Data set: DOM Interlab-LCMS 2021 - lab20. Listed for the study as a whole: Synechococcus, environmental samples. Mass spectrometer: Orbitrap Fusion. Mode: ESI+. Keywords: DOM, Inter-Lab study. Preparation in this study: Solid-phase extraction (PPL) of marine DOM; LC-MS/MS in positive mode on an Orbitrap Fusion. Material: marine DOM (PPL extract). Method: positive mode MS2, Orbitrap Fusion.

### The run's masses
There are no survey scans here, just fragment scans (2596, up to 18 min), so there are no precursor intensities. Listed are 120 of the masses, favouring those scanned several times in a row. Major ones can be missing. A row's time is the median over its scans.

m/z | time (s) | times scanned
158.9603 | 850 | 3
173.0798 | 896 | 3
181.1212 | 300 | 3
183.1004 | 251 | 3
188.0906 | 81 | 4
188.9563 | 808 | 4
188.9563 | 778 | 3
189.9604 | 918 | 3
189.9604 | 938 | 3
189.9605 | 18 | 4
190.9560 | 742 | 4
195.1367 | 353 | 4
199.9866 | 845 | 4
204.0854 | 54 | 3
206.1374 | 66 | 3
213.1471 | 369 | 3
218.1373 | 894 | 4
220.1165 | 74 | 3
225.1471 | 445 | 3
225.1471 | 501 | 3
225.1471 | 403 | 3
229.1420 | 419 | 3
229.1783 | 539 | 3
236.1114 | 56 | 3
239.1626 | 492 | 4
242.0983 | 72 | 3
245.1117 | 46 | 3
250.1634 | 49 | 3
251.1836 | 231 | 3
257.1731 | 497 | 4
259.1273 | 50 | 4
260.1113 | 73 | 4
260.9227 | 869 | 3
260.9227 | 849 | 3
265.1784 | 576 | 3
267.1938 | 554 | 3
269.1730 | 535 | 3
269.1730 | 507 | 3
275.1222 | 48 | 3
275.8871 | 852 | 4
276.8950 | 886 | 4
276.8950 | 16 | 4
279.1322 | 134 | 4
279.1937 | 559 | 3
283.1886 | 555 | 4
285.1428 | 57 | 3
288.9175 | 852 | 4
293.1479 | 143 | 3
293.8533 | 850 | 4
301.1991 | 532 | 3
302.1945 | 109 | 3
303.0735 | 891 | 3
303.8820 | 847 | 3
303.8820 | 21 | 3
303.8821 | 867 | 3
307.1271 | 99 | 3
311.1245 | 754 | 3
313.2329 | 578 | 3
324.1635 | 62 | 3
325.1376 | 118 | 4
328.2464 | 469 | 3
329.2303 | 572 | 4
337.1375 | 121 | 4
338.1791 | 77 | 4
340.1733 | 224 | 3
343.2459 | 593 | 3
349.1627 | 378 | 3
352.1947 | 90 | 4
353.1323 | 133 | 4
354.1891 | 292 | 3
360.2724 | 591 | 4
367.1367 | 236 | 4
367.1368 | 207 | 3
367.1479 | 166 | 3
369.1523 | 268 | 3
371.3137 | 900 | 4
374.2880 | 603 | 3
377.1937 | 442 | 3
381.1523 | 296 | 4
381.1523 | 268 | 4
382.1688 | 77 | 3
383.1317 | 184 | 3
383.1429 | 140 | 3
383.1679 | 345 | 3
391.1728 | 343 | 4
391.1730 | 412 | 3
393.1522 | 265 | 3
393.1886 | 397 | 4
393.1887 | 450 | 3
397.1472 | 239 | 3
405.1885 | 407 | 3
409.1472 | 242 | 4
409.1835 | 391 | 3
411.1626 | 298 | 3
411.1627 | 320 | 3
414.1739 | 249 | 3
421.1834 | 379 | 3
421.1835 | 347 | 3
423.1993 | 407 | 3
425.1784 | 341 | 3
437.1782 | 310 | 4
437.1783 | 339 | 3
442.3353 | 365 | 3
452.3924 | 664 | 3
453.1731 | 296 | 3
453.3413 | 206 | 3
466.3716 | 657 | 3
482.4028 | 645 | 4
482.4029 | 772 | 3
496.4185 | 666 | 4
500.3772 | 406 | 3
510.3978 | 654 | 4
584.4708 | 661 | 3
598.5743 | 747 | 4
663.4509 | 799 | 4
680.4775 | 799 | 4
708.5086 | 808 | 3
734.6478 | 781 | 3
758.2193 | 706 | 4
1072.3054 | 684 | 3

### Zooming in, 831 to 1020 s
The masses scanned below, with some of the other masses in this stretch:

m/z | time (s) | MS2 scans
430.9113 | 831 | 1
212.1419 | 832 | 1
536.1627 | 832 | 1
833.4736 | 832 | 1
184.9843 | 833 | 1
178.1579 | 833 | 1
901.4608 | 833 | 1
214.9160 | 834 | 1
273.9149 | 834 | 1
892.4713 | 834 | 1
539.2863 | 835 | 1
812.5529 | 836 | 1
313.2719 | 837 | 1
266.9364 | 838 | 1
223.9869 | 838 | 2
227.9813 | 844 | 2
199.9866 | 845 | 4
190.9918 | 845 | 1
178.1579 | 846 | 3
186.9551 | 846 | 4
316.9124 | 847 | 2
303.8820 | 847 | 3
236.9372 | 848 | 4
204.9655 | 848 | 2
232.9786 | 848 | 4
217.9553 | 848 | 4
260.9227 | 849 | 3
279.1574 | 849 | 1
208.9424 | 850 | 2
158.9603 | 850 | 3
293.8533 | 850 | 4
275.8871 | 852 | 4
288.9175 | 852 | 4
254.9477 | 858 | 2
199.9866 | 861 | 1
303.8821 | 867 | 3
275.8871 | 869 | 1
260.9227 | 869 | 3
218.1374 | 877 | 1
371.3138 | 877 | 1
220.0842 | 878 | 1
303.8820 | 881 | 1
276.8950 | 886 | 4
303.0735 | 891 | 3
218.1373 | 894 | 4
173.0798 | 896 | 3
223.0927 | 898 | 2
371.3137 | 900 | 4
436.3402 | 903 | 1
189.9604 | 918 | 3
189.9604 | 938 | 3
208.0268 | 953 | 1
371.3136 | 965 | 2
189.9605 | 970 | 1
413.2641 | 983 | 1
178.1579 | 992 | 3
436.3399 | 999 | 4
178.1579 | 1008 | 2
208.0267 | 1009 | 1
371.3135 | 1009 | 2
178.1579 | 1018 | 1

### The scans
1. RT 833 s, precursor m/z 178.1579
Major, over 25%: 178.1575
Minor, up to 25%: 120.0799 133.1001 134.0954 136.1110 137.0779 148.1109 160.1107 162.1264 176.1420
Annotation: C12H20N+; most likely C12H19N as [M+H]+. No structure assigned. Class: Benzene and substituted derivatives.
Peak assignments:
120.0799 C8H10N+ (loss of C4H10)
133.1001 C10H13+ (loss of C2H7N)
134.0954 C9H12N+ (loss of C3H8)
136.1110 C9H14N+ (loss of C3H6)
148.1109 C10H14N+ (loss of C2H6)
162.1264 C11H16N+ (loss of CH4)
178.1575 C12H20N+ (precursor)
Candidates for C12H19N [M+H]+, with the chance of each:
2,6-Diisopropylaniline, CC(C)c1cccc(C(C)C)c1N 31%
other 69%

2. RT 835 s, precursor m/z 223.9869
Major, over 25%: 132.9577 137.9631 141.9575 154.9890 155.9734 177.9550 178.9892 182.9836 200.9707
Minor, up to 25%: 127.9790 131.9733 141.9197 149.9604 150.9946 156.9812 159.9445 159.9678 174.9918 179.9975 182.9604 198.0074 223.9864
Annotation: Likely inorganic or metal-containing ion.

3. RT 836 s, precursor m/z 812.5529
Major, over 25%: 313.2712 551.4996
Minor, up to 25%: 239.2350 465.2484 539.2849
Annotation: Level 3: SQDG 16:0_16:0 | C41H78O12S | [M+NH4]+. Branching and the place of the chain on the backbone are not determined.
Peak assignments:
239.2350 C16H31O+
313.2712 C19H37O3+
539.2849 C25H47O10S+
551.4996 C35H67O4+

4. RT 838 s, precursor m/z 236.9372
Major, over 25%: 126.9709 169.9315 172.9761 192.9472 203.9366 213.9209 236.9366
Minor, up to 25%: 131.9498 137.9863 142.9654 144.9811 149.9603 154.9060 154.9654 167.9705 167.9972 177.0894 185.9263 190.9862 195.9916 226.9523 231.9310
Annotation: Likely inorganic or metal-containing ion.

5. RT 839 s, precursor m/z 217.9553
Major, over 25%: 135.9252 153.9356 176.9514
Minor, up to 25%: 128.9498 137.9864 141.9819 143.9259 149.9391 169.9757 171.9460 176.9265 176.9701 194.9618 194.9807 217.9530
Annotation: Likely inorganic or metal-containing ion.

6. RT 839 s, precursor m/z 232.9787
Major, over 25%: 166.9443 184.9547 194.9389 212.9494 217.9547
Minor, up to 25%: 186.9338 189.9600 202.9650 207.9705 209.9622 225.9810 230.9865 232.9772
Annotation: Likely inorganic or metal-containing ion.

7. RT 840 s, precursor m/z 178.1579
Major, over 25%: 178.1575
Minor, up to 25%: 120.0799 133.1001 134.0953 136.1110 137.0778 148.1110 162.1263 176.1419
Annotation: C12H20N+; most likely C12H19N as [M+H]+. No structure assigned. Class: Benzene and substituted derivatives.
Peak assignments:
120.0799 C8H10N+ (loss of C4H10)
133.1001 C10H13+ (loss of C2H7N)
134.0953 C9H12N+ (loss of C3H8)
136.1110 C9H14N+ (loss of C3H6)
148.1110 C10H14N+ (loss of C2H6)
162.1263 C11H16N+ (loss of CH4)
178.1575 C12H20N+ (precursor)
Candidates for C12H19N [M+H]+, with the chance of each:
2,6-Diisopropylaniline, CC(C)c1cccc(C(C)C)c1N 31%
other 69%

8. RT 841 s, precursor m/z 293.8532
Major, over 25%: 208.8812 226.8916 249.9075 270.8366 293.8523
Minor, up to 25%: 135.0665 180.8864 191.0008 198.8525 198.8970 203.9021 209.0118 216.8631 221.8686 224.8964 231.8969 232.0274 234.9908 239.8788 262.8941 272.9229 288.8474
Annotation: Likely inorganic or metal-containing ion.

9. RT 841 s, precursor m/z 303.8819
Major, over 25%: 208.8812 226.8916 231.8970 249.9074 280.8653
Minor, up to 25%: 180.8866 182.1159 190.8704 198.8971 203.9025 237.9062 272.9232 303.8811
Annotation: Likely inorganic or metal-containing ion.

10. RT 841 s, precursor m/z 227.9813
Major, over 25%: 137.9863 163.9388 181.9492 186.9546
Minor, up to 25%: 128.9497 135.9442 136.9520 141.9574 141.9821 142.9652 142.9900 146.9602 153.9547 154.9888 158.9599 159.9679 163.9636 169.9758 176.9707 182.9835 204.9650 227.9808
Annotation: Likely inorganic or metal-containing ion.

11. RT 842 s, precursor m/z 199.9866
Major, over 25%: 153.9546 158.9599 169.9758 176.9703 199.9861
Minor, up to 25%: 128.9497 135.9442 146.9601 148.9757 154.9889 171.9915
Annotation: Likely inorganic or metal-containing ion.

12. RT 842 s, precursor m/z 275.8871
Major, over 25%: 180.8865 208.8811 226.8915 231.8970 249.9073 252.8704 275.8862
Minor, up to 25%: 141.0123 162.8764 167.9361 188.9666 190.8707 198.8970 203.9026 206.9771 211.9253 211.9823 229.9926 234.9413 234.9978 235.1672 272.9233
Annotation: Likely inorganic or metal-containing ion.

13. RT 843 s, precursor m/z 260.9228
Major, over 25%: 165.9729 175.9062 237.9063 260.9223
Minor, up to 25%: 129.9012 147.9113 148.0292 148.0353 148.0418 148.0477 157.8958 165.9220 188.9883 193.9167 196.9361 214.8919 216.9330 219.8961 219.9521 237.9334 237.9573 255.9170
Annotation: Likely inorganic or metal-containing ion.

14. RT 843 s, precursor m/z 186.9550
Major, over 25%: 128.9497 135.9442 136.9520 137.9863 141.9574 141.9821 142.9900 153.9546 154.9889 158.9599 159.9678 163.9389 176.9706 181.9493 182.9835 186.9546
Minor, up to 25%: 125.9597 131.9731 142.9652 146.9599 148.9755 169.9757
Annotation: Likely inorganic or metal-containing ion.

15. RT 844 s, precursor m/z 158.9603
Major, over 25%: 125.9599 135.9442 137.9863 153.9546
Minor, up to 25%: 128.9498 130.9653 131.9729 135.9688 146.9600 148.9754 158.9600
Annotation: Likely inorganic or metal-containing ion.

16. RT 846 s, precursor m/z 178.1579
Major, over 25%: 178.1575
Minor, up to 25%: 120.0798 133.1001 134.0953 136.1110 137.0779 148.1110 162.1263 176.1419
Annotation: C12H20N+; most likely C12H19N as [M+H]+. No structure assigned.
Peak assignments:
120.0798 C8H10N+ (loss of C4H10)
133.1001 C10H13+ (loss of C2H7N)
134.0953 C9H12N+ (loss of C3H8)
136.1110 C9H14N+ (loss of C3H6)
148.1110 C10H14N+ (loss of C2H6)
162.1263 C11H16N+ (loss of CH4)
178.1575 C12H20N+ (precursor)
Candidates for C12H19N [M+H]+, with the chance of each:
2,6-Diisopropylaniline, CC(C)c1cccc(C(C)C)c1N 31%
other 69%

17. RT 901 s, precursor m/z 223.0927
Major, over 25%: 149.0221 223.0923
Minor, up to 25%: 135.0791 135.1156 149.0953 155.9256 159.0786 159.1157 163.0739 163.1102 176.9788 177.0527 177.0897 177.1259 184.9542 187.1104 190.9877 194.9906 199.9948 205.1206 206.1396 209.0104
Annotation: Tentative composition C10H16NaO4+.

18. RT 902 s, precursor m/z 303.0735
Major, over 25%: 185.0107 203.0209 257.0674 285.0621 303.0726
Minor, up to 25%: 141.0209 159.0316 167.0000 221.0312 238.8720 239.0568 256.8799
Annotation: Precursor loses H2O to 285.0621, CH2O2 to 257.0674, CH2O2 + H2O to 239.0568. Formula: undetermined. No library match.

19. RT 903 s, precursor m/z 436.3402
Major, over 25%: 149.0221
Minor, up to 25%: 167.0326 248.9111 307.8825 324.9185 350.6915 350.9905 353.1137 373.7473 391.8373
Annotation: C26H46NO4+; most likely C26H42O4 as [M+NH4]+. No structure assigned. Class: Benzene and substituted derivatives. This scan alone may not settle the call.
Peak assignments:
149.0221 C8H5O3+
167.0326 C8H7O4+
Candidates for C26H42O4 [M+NH4]+, with the chance of each:
Dinonyl phthalate, CCCCCCCCCOC(=O)c1ccccc1C(=O)OCCCCCCCCC 7%
dinonan-2-yl benzene-1,3-dicarboxylate, CCCCCCCC(C)OC(=O)c1cccc(C(=O)OC(C)CCCCCCC)c1 3%
other 90%

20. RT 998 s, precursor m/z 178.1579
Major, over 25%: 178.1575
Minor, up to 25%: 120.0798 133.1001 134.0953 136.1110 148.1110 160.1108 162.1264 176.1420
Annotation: C12H20N+; most likely C12H19N as [M+H]+. No structure assigned. Class: Benzene and substituted derivatives.
Peak assignments:
120.0798 C8H10N+ (loss of C4H10)
133.1001 C10H13+ (loss of C2H7N)
134.0953 C9H12N+ (loss of C3H8)
136.1110 C9H14N+ (loss of C3H6)
148.1110 C10H14N+ (loss of C2H6)
162.1264 C11H16N+ (loss of CH4)
178.1575 C12H20N+ (precursor)
Candidates for C12H19N [M+H]+, with the chance of each:
2,6-Diisopropylaniline, CC(C)c1cccc(C(C)C)c1N 31%
other 69%

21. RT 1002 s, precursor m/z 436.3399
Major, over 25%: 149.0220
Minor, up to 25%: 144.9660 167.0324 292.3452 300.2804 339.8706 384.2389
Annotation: Composition C26H46NO4+; not identified further.
Peak assignments:
149.0220 C8H5O3+
167.0324 C8H7O4+
Candidates for C26H42O4 [M+NH4]+, with the chance of each:
Dinonyl phthalate, CCCCCCCCCOC(=O)c1ccccc1C(=O)OCCCCCCCCC 16%
2-octadecoxycarbonylbenzoic acid, CCCCCCCCCCCCCCCCCCOC(=O)c1ccccc1C(=O)O 8%
Octyl decyl phthalate, CCCCCCCCCCOC(=O)c1ccccc1C(=O)OCCCCCCCC 6%
2-(16-methylheptadecan-7-yloxycarbonyl)benzoic acid, CCCCCCC(CCCCCCCCC(C)C)OC(=O)c1ccccc1C(=O)O 5%
2-(11-methylheptadecoxycarbonyl)benzoic acid, CCCCCCC(C)CCCCCCCCCCOC(=O)c1ccccc1C(=O)O 3%
other 62%

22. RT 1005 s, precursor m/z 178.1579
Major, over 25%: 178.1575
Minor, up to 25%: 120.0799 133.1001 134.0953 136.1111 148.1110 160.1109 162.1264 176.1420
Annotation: C12H20N+; most likely C12H19N as [M+H]+. No structure assigned. Class: Benzene and substituted derivatives.
Peak assignments:
120.0799 C8H10N+ (loss of C4H10)
133.1001 C10H13+ (loss of C2H7N)
134.0953 C9H12N+ (loss of C3H8)
136.1111 C9H14N+ (loss of C3H6)
148.1110 C10H14N+ (loss of C2H6)
162.1264 C11H16N+ (loss of CH4)
178.1575 C12H20N+ (precursor)
Candidates for C12H19N [M+H]+, with the chance of each:
2,6-Diisopropylaniline, CC(C)c1cccc(C(C)C)c1N 31%
other 69%

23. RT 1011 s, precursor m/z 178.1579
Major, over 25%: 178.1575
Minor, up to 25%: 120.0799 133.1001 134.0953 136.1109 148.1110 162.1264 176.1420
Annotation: C12H20N+; most likely C12H19N as [M+H]+. No structure assigned. Class: Benzene and substituted derivatives.
Peak assignments:
120.0799 C8H10N+ (loss of C4H10)
133.1001 C10H13+ (loss of C2H7N)
134.0953 C9H12N+ (loss of C3H8)
136.1109 C9H14N+ (loss of C3H6)
148.1110 C10H14N+ (loss of C2H6)
162.1264 C11H16N+ (loss of CH4)
178.1575 C12H20N+ (precursor)
Candidates for C12H19N [M+H]+, with the chance of each:
2,6-Diisopropylaniline, CC(C)c1cccc(C(C)C)c1N 31%
other 69%

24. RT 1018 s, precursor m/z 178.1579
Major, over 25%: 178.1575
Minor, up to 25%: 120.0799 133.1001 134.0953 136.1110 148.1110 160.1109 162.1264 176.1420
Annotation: C12H20N+; most likely C12H19N as [M+H]+. No structure assigned. Class: Benzene and substituted derivatives.
Peak assignments:
120.0799 C8H10N+ (loss of C4H10)
133.1001 C10H13+ (loss of C2H7N)
134.0953 C9H12N+ (loss of C3H8)
136.1110 C9H14N+ (loss of C3H6)
148.1110 C10H14N+ (loss of C2H6)
162.1264 C11H16N+ (loss of CH4)
178.1575 C12H20N+ (precursor)
Candidates for C12H19N [M+H]+, with the chance of each:
2,6-Diisopropylaniline, CC(C)c1cccc(C(C)C)c1N 31%
other 69%

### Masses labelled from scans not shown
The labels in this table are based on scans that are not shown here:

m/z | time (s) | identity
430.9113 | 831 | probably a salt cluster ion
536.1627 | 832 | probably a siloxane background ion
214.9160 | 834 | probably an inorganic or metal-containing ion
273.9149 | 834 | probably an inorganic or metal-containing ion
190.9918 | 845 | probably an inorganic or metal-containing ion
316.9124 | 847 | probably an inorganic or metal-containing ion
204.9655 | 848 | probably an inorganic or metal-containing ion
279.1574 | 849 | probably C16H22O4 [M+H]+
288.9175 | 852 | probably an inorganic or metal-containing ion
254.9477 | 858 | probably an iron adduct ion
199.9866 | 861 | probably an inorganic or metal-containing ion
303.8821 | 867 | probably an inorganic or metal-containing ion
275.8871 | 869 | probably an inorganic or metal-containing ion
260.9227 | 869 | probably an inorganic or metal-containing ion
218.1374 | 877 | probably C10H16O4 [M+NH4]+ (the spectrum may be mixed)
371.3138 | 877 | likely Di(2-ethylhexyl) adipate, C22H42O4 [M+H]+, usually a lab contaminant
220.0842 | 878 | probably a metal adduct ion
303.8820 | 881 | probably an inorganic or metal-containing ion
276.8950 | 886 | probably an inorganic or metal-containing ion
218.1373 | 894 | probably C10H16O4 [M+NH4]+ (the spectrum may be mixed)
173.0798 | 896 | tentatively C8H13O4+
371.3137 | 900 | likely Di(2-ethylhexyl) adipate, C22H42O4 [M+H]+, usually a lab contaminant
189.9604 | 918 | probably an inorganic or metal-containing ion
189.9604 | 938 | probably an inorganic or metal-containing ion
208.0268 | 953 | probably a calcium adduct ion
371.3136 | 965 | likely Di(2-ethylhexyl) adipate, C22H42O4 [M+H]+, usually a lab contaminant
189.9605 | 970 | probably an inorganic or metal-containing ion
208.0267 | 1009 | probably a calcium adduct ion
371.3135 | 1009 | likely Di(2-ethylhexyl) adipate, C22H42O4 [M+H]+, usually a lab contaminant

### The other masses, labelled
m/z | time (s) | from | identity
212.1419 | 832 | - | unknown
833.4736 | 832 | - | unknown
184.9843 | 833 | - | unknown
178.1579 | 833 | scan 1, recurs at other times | probably C12H19N [M+H]+ (perhaps background, or a peak's tail)
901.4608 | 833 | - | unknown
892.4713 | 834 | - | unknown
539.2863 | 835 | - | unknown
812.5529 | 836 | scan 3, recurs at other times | SQDG 16:0_16:0, C41H78O12S [M+NH4]+ (perhaps background, or a peak's tail)
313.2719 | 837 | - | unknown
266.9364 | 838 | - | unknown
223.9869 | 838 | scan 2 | probably an inorganic or metal-containing ion
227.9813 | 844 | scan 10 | probably an inorganic or metal-containing ion
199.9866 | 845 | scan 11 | probably an inorganic or metal-containing ion
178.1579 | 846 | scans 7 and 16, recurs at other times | probably C12H19N [M+H]+ (perhaps background, or a peak's tail)
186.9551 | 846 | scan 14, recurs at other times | probably an inorganic or metal-containing ion (perhaps background, or a peak's tail)
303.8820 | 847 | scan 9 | probably an inorganic or metal-containing ion
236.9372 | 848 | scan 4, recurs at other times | probably an inorganic or metal-containing ion (perhaps background, or a peak's tail)
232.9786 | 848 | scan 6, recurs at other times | probably an inorganic or metal-containing ion (perhaps background, or a peak's tail)
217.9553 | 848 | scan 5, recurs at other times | probably an inorganic or metal-containing ion (perhaps background, or a peak's tail)
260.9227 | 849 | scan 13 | probably an inorganic or metal-containing ion
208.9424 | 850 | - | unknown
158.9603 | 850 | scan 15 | probably an inorganic or metal-containing ion
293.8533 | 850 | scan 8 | probably an inorganic or metal-containing ion
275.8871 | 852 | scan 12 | probably an inorganic or metal-containing ion
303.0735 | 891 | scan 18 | unknown
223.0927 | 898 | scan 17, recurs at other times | tentatively C10H16NaO4+ (perhaps background, or a peak's tail)
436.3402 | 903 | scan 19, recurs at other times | probably C26H42O4 [M+NH4]+ (perhaps background, or a peak's tail)
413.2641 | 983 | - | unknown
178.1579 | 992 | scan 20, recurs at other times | probably C12H19N [M+H]+ (perhaps background, or a peak's tail)
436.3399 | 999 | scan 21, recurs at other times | C26H46NO4+ (perhaps background, or a peak's tail)
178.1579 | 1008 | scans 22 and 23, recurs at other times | probably C12H19N [M+H]+ (perhaps background, or a peak's tail)
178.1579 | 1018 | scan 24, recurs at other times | probably C12H19N [M+H]+ (perhaps background, or a peak's tail)